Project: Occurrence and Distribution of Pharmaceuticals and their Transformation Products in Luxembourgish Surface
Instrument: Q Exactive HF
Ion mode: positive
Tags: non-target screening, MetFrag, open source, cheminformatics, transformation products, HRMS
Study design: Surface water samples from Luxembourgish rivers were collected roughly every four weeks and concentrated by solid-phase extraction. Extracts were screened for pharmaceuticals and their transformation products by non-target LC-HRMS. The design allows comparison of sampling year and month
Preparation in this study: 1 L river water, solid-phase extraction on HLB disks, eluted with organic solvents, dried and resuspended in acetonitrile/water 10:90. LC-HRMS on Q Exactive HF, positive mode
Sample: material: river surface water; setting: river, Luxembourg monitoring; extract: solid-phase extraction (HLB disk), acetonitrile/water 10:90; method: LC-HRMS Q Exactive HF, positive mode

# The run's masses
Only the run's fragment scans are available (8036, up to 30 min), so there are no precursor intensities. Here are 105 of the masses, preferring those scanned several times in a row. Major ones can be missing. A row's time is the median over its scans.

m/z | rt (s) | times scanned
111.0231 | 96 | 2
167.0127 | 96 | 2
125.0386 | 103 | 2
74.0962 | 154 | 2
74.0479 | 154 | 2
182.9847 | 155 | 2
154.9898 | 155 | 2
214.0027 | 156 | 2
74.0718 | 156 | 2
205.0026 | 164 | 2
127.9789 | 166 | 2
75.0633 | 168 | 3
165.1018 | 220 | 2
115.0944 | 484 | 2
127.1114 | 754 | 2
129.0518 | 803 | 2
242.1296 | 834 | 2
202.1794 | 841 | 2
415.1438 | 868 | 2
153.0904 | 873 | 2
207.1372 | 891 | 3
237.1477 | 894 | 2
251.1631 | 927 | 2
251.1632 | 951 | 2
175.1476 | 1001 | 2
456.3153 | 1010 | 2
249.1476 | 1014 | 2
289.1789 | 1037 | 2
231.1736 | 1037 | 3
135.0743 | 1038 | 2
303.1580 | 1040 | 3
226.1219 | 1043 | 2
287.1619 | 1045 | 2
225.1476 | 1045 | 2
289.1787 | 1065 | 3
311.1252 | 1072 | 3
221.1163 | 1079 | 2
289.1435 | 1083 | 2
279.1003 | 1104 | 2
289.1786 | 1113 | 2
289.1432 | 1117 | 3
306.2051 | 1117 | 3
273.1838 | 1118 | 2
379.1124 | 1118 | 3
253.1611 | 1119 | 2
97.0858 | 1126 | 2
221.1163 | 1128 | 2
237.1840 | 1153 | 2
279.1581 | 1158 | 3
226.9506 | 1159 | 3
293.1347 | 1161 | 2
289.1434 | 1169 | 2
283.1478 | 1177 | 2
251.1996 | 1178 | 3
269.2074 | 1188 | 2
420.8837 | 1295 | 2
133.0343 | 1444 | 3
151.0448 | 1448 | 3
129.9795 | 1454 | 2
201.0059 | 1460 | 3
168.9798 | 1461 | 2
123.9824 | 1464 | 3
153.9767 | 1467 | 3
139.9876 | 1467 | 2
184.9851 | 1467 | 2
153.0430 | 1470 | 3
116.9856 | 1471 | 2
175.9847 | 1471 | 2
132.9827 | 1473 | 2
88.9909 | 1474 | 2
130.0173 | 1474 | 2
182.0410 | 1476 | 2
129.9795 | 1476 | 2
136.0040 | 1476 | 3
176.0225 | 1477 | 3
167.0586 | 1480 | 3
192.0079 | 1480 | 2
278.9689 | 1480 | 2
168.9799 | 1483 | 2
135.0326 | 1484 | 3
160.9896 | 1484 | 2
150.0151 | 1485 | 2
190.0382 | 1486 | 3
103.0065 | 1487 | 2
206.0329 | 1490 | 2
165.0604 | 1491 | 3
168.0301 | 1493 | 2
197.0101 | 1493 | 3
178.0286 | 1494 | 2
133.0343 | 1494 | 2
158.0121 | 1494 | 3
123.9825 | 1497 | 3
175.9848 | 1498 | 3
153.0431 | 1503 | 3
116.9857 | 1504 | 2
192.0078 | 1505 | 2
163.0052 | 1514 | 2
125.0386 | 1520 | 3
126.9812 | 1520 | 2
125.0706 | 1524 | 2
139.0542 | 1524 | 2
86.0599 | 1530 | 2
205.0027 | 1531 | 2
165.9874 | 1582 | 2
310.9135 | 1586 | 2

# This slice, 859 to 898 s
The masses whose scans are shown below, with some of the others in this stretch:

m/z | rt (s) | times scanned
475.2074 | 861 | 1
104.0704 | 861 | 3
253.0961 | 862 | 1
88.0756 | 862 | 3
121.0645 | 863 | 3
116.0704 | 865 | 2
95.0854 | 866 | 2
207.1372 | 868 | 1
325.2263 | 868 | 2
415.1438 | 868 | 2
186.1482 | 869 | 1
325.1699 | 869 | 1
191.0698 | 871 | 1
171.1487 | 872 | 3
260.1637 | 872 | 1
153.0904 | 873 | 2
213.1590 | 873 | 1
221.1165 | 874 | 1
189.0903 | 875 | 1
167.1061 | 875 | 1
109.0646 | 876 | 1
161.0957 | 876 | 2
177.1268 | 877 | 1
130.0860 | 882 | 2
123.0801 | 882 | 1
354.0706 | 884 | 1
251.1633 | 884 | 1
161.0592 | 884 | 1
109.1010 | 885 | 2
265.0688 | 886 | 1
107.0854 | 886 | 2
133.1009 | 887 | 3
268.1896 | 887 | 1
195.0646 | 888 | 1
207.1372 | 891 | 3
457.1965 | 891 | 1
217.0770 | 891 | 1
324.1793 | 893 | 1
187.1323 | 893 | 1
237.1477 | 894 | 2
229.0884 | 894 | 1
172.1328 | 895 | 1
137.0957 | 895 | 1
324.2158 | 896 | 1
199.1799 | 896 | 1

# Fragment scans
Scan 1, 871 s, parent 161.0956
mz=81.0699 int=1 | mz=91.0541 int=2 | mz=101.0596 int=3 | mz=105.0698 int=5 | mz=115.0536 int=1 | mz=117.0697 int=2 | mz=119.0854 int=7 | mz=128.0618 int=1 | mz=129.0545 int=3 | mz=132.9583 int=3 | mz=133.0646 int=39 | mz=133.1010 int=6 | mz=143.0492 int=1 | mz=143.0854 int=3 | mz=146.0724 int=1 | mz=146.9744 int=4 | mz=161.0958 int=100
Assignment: Ion formula C11H13O+; adduct and structure open.
Peak formulas, by exact mass:
- 91.0541 C7H7+
- 105.0698 C8H9+
- 117.0697 C9H9+
- 119.0854 C9H11+
- 133.0646 C9H9O+
- 133.1010 C10H13+
- 143.0854 C11H11+
- 161.0958 precursor

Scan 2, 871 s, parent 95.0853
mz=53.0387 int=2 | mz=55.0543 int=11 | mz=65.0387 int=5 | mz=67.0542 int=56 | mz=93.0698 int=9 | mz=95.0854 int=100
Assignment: Ion formula C7H11+; adduct and structure open.
Peak formulas, by exact mass:
- 55.0543 C4H7+
- 65.0387 C5H5+
- 67.0542 C5H7+
- 95.0854 precursor

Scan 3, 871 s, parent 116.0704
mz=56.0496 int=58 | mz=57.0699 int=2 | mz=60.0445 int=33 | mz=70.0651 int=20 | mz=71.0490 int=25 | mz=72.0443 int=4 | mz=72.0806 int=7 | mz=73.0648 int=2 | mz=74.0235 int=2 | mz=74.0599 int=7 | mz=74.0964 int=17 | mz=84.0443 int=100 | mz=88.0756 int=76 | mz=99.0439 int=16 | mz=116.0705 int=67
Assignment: Ion formula C5H10NO2+; adduct and structure open.
Peak formulas, by exact mass:
- 56.0496 C3H6N+
- 60.0445 C2H6NO+
- 70.0651 C4H8N+
- 71.0490 C4H7O+
- 72.0806 C4H10N+
- 74.0599 C3H8NO+
- 84.0443 C4H6NO+
- 88.0756 C4H10NO+
- 99.0439 C5H7O2+
- 116.0705 precursor

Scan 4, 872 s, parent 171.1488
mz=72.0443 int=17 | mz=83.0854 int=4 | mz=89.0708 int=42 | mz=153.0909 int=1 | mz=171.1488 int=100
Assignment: Likely formula C9H18N2O ([M+H]+, ion C9H19N2O+).
Ranked candidates for C9H18N2O [M+H]+:
- 3-Cyclohexyl-1,1-dimethylurea, CN(C)C(=O)NC1CCCCC1, p=0.20
- something else, p=0.80
Peak formulas, by exact mass:
- 72.0443 C3H6NO+
- 83.0854 C6H11+
- 89.0708 C3H9N2O+
- 171.1488 precursor

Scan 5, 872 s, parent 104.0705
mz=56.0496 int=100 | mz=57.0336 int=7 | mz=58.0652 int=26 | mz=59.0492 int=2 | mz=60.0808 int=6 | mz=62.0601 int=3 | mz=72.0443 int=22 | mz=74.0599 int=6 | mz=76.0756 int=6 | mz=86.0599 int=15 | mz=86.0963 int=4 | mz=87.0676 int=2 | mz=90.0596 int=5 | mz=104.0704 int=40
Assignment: Ion formula C4H10NO2+; adduct and structure open.
Peak formulas, by exact mass:
- 56.0496 C3H6N+
- 57.0336 C3H5O+
- 58.0652 C3H8N+
- 60.0808 C3H10N+
- 72.0443 C3H6NO+
- 74.0599 C3H8NO+
- 76.0756 C3H10NO+
- 86.0599 C4H8NO+
- 104.0704 precursor

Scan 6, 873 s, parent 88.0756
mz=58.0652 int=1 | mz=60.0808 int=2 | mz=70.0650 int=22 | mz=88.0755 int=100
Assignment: Ion formula C4H10NO+; adduct and structure open. Possibly formed in the source.
Peak formulas, by exact mass:
- 58.0652 C3H8N+
- 60.0808 C3H10N+
- 70.0650 C4H8N+
- 88.0755 precursor

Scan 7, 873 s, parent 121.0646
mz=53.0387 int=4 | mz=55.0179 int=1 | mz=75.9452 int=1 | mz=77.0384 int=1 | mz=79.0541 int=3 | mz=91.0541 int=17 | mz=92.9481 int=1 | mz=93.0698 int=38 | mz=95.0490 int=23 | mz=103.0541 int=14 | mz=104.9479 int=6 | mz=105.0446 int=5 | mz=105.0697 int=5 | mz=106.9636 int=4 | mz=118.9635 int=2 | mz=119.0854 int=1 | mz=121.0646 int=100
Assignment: Ion formula C8H9O+; adduct and structure open.
Peak formulas, by exact mass:
- 53.0387 C4H5+
- 79.0541 C6H7+
- 91.0541 C7H7+
- 93.0698 C7H9+
- 95.0490 C6H7O+
- 103.0541 C8H7+
- 121.0646 precursor

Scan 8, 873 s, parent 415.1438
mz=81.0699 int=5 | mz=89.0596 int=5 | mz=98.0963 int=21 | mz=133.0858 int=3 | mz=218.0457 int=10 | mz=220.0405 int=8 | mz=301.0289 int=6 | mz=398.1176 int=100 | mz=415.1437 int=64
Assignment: Best structure, with high confidence: flecainide, O=C(NCC1CCCCN1)c1cc(OCC(F)(F)F)ccc1OCC(F)(F)F (C17H20F6N2O3, [M+H]+).
Ranked candidates for C17H20F6N2O3 [M+H]+:
- flecainide, O=C(NCC1CCCCN1)c1cc(OCC(F)(F)F)ccc1OCC(F)(F)F, p=0.92
- something else, p=0.08
Peak formulas, by exact mass:
- 81.0699 C6H9+
- 98.0963 C6H12N+ (*CC1CCCCN1)
- 301.0289 C11H7F6O3+ (*C(=O)c1cc(OCC(F)(F)F)ccc1OCC(F)(F)F)
- 398.1176 C17H18F6NO3+
- 415.1437 precursor

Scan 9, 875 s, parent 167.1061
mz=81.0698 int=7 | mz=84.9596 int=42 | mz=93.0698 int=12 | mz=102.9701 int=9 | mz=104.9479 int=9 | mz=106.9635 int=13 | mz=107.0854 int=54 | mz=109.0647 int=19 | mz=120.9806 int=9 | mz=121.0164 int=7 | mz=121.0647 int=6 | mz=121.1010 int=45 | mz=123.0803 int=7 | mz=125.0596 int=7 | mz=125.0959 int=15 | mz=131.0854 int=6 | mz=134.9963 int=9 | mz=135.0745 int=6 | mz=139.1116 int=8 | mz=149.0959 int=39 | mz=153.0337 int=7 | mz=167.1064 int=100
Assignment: Ion formula C10H15O2+; adduct and structure open.
Peak formulas, by exact mass:
- 81.0698 C6H9+
- 93.0698 C7H9+
- 107.0854 C8H11+
- 109.0647 C7H9O+
- 121.0647 C8H9O+
- 121.1010 C9H13+
- 123.0803 C8H11O+
- 125.0596 C7H9O2+
- 125.0959 C8H13O+
- 131.0854 C10H11+
- 139.1116 C9H15O+
- 149.0959 C10H13O+
- 167.1064 precursor

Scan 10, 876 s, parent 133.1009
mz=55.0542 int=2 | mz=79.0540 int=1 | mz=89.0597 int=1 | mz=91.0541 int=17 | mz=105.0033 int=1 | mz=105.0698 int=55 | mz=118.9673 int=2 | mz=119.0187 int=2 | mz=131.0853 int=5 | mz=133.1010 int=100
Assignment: Ion formula C10H13+; adduct and structure open.
Peak formulas, by exact mass:
- 91.0541 C7H7+
- 105.0698 C8H9+
- 133.1010 precursor

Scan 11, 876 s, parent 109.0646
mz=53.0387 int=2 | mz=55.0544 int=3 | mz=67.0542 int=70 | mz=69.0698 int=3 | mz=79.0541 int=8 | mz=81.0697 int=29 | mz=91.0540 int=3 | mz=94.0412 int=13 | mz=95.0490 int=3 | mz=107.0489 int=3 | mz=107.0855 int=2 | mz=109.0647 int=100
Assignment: Ion formula C7H9O+; adduct and structure open.
Peak formulas, by exact mass:
- 55.0544 C4H7+
- 67.0542 C5H7+
- 79.0541 C6H7+
- 81.0697 C6H9+
- 94.0412 C6H6O+•
- 95.0490 C6H7O+
- 109.0647 precursor

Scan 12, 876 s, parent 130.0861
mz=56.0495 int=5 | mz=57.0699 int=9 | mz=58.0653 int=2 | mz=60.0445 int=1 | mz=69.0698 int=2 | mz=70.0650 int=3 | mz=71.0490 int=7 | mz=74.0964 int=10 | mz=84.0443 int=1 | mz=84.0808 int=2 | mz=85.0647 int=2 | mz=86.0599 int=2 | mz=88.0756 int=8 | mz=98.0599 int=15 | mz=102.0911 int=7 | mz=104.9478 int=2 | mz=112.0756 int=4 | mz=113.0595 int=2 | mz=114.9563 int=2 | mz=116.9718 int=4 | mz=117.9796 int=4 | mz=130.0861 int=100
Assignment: Ion formula C6H12NO2+; adduct and structure open.
Peak formulas, by exact mass:
- 56.0495 C3H6N+
- 57.0699 C4H9+
- 58.0653 C3H8N+
- 60.0445 C2H6NO+
- 69.0698 C5H9+
- 70.0650 C4H8N+
- 71.0490 C4H7O+
- 74.0964 C4H12N+
- 84.0443 C4H6NO+
- 84.0808 C5H10N+
- 85.0647 C5H9O+
- 86.0599 C4H8NO+
- 88.0756 C4H10NO+
- 98.0599 C5H8NO+
- 102.0911 C5H12NO+
- 112.0756 C6H10NO+
- 113.0595 C6H9O2+
- 130.0861 precursor

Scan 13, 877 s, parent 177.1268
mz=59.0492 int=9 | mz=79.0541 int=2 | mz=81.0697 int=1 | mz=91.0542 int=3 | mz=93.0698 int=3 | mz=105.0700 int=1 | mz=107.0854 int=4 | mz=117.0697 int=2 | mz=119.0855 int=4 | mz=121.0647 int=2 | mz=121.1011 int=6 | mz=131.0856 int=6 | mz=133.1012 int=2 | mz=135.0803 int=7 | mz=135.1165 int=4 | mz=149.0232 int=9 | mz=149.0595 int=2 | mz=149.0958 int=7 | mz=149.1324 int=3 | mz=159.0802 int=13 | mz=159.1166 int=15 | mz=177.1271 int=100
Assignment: Ion formula C12H17O+; adduct and structure open.
Peak formulas, by exact mass:
- 59.0492 C3H7O+
- 79.0541 C6H7+
- 81.0697 C6H9+
- 91.0542 C7H7+
- 93.0698 C7H9+
- 105.0700 C8H9+
- 107.0854 C8H11+
- 117.0697 C9H9+
- 119.0855 C9H11+
- 121.0647 C8H9O+
- 121.1011 C9H13+
- 131.0856 C10H11+
- 133.1012 C10H13+
- 135.0803 C9H11O+
- 135.1165 C10H15+
- 149.0958 C10H13O+
- 149.1324 C11H17+
- 159.1166 C12H15+
- 177.1271 precursor

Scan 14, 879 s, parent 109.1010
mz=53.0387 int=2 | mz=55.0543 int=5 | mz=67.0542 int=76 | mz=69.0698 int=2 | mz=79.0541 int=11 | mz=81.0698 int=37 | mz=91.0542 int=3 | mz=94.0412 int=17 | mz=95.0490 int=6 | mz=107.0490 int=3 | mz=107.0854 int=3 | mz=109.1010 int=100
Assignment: Ion formula C8H13+; adduct and structure open.
Peak formulas, by exact mass:
- 55.0543 C4H7+
- 67.0542 C5H7+
- 79.0541 C6H7+
- 81.0698 C6H9+
- 109.1010 precursor

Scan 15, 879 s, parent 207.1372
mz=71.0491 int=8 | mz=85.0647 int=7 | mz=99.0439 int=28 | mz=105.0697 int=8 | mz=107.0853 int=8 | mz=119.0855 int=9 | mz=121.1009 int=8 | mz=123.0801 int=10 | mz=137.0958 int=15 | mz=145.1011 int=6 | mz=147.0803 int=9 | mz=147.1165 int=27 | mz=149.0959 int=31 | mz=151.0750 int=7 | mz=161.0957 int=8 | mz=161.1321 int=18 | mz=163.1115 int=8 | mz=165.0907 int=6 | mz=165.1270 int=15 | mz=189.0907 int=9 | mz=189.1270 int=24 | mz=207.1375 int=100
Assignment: Ion formula C13H19O2+; adduct and structure open.
Peak formulas, by exact mass:
- 71.0491 C4H7O+
- 85.0647 C5H9O+
- 99.0439 C5H7O2+
- 105.0697 C8H9+
- 107.0853 C8H11+
- 119.0855 C9H11+
- 121.1009 C9H13+
- 123.0801 C8H11O+
- 137.0958 C9H13O+
- 145.1011 C11H13+
- 147.0803 C10H11O+
- 147.1165 C11H15+
- 149.0959 C10H13O+
- 151.0750 C9H11O2+
- 161.0957 C11H13O+
- 161.1321 C12H17+
- 163.1115 C11H15O+
- 165.0907 C10H13O2+
- 165.1270 C11H17O+
- 189.1270 C13H17O+
- 207.1375 precursor

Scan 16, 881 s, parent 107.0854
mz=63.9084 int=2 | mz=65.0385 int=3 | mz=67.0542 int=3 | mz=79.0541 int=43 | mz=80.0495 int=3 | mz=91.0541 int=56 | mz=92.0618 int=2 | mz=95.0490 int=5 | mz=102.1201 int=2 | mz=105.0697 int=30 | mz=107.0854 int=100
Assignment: Ion formula C8H11+; adduct and structure open.
Ranked candidates for C8H12O [M+H-H2O]+:
- 2,5-dimethylcyclohexa-2,4-dien-1-ol, CC1=CC=C(C)C(O)C1, p=0.07
- 1,5-dimethylcyclohexa-2,4-dien-1-ol, CC1=CC=CC(C)(O)C1, p=0.06
- 1,4-dimethylcyclohexa-2,4-dien-1-ol, CC1=CCC(C)(O)C=C1, p=0.05
- something else, p=0.82
Peak formulas, by exact mass:
- 65.0385 C5H5+
- 67.0542 C5H7+
- 79.0541 C6H7+
- 91.0541 C7H7+
- 107.0854 precursor

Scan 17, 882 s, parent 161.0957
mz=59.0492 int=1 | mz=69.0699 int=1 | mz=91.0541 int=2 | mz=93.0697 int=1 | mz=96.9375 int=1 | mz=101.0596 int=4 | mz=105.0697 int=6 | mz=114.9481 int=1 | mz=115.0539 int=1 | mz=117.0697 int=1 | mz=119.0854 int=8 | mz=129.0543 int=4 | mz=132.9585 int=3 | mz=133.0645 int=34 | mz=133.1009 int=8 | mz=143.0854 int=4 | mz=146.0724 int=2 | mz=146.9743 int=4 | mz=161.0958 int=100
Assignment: Ion formula C11H13O+; adduct and structure open.
Peak formulas, by exact mass:
- 91.0541 C7H7+
- 105.0697 C8H9+
- 119.0854 C9H11+
- 133.0645 C9H9O+
- 133.1009 C10H13+
- 143.0854 C11H11+
- 161.0958 precursor

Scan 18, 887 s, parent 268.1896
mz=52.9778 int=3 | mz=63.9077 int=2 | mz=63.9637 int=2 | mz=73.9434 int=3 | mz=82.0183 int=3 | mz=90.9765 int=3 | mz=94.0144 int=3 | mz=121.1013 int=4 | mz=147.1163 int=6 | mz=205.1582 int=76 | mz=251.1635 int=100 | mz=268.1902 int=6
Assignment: Likely formula C15H22O3 ([M+NH4]+, ion C15H26NO3+).
Peak formulas, by exact mass:
- 121.1013 C9H13+
- 147.1163 C11H15+
- 205.1582 C14H21O+
- 251.1635 C15H23O3+
- 268.1902 precursor

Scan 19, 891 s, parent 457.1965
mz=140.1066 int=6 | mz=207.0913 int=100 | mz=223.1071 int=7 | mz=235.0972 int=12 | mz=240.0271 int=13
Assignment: Tentative formulas, best first: C24H29N2O7+ 0.81. The first would be C24H28N2O7 as [M+H]+. If C24H29N2O7+: assigned product ions: 235.0972 C13H15O4+, 223.1071 C11H15N2O3+, 207.0913 C14H11N2+, 140.1066 C8H14NO+.

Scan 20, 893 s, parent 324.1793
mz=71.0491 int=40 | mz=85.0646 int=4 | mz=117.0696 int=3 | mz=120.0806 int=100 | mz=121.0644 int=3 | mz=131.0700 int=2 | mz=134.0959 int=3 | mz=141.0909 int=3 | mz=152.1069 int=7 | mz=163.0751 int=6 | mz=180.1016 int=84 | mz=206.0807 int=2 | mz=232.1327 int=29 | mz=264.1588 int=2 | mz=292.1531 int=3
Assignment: Best ion formula, uncertain: C17H26NO5+.
Peak formulas, by exact mass:
- 71.0491 C4H7O+
- 85.0646 C5H9O+
- 120.0806 C8H10N+
- 152.1069 C9H14NO+
- 163.0751 C10H11O2+
- 180.1016 C10H14NO2+
- 232.1327 C14H18NO2+

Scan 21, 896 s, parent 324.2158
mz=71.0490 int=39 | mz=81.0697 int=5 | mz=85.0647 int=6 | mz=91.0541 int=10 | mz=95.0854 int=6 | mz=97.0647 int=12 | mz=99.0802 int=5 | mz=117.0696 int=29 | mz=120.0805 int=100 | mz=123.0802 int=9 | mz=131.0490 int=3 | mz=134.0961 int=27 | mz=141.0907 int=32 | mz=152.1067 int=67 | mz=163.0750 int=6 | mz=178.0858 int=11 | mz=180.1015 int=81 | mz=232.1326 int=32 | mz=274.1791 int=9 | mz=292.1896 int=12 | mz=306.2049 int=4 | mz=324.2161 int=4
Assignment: Likely formula C18H29NO4 ([M+H]+, ion C18H30NO4+).
Peak formulas, by exact mass:
- 71.0490 C4H7O+
- 81.0697 C6H9+
- 85.0647 C5H9O+
- 91.0541 C7H7+
- 95.0854 C7H11+
- 97.0647 C6H9O+
- 99.0802 C6H11O+
- 117.0696 C9H9+
- 120.0805 C8H10N+
- 123.0802 C8H11O+
- 134.0961 C9H12N+
- 141.0907 C8H13O2+
- 152.1067 C9H14NO+
- 163.0750 C10H11O2+
- 178.0858 C10H12NO2+
- 180.1015 C10H14NO2+
- 274.1791 C17H24NO2+
- 292.1896 C17H26NO3+
- 324.2161 precursor

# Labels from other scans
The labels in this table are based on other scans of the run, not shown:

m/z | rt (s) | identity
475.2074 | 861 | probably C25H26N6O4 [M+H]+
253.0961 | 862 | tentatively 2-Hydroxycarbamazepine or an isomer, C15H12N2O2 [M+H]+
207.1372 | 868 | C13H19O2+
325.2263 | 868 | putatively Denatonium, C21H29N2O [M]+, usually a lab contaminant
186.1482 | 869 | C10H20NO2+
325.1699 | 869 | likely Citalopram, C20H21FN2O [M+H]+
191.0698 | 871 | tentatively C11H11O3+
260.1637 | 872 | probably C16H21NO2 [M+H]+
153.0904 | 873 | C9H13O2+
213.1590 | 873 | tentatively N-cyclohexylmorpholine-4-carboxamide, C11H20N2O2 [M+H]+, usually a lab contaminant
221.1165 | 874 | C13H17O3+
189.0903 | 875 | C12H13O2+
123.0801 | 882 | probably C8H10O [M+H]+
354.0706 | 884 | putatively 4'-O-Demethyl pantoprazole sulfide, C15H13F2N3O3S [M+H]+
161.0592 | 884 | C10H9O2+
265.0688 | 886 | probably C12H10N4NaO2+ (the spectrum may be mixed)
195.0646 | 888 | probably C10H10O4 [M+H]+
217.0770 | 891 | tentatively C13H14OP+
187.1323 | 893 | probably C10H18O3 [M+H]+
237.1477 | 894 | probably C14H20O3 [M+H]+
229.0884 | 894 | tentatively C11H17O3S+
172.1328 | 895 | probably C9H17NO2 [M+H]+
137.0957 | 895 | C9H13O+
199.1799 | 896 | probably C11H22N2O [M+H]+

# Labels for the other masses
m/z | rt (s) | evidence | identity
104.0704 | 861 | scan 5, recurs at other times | C4H10NO2+ (perhaps background, or a peak's tail)
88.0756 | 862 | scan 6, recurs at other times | C4H10NO+ (perhaps background, or a peak's tail)
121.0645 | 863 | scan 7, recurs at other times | C8H9O+ (perhaps background, or a peak's tail)
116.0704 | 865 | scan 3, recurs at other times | C5H10NO2+ (perhaps background, or a peak's tail)
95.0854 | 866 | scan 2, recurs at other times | C7H11+ (perhaps background, or a peak's tail)
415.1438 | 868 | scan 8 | flecainide, C17H20F6N2O3 [M+H]+
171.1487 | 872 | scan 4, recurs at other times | probably C9H18N2O [M+H]+ (perhaps background, or a peak's tail)
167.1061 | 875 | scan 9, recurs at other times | C10H15O2+ (perhaps background, or a peak's tail)
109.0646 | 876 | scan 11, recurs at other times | C7H9O+ (perhaps background, or a peak's tail)
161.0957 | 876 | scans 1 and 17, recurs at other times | C11H13O+ (perhaps background, or a peak's tail)
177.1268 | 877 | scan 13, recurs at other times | C12H17O+ (perhaps background, or a peak's tail)
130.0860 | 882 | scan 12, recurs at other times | C6H12NO2+ (perhaps background, or a peak's tail)
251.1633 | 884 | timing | probably [M+H]+ of the molecule that gives 268.1896 (C15H22O3)
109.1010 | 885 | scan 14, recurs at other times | C8H13+ (perhaps background, or a peak's tail)
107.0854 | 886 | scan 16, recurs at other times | C8H11+ (perhaps background, or a peak's tail)
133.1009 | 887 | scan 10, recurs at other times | C10H13+ (perhaps background, or a peak's tail)
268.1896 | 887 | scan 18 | probably C15H22O3 [M+NH4]+
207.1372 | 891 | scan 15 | C13H19O2+
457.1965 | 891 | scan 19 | unknown
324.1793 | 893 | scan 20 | tentatively C17H26NO5+
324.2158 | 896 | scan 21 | probably C18H29NO4 [M+H]+

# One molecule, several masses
- At 887 s, 2 masses probably come from one molecule, C15H22O3: 268.1896 [M+NH4]+ and 251.1633 [M+H]+.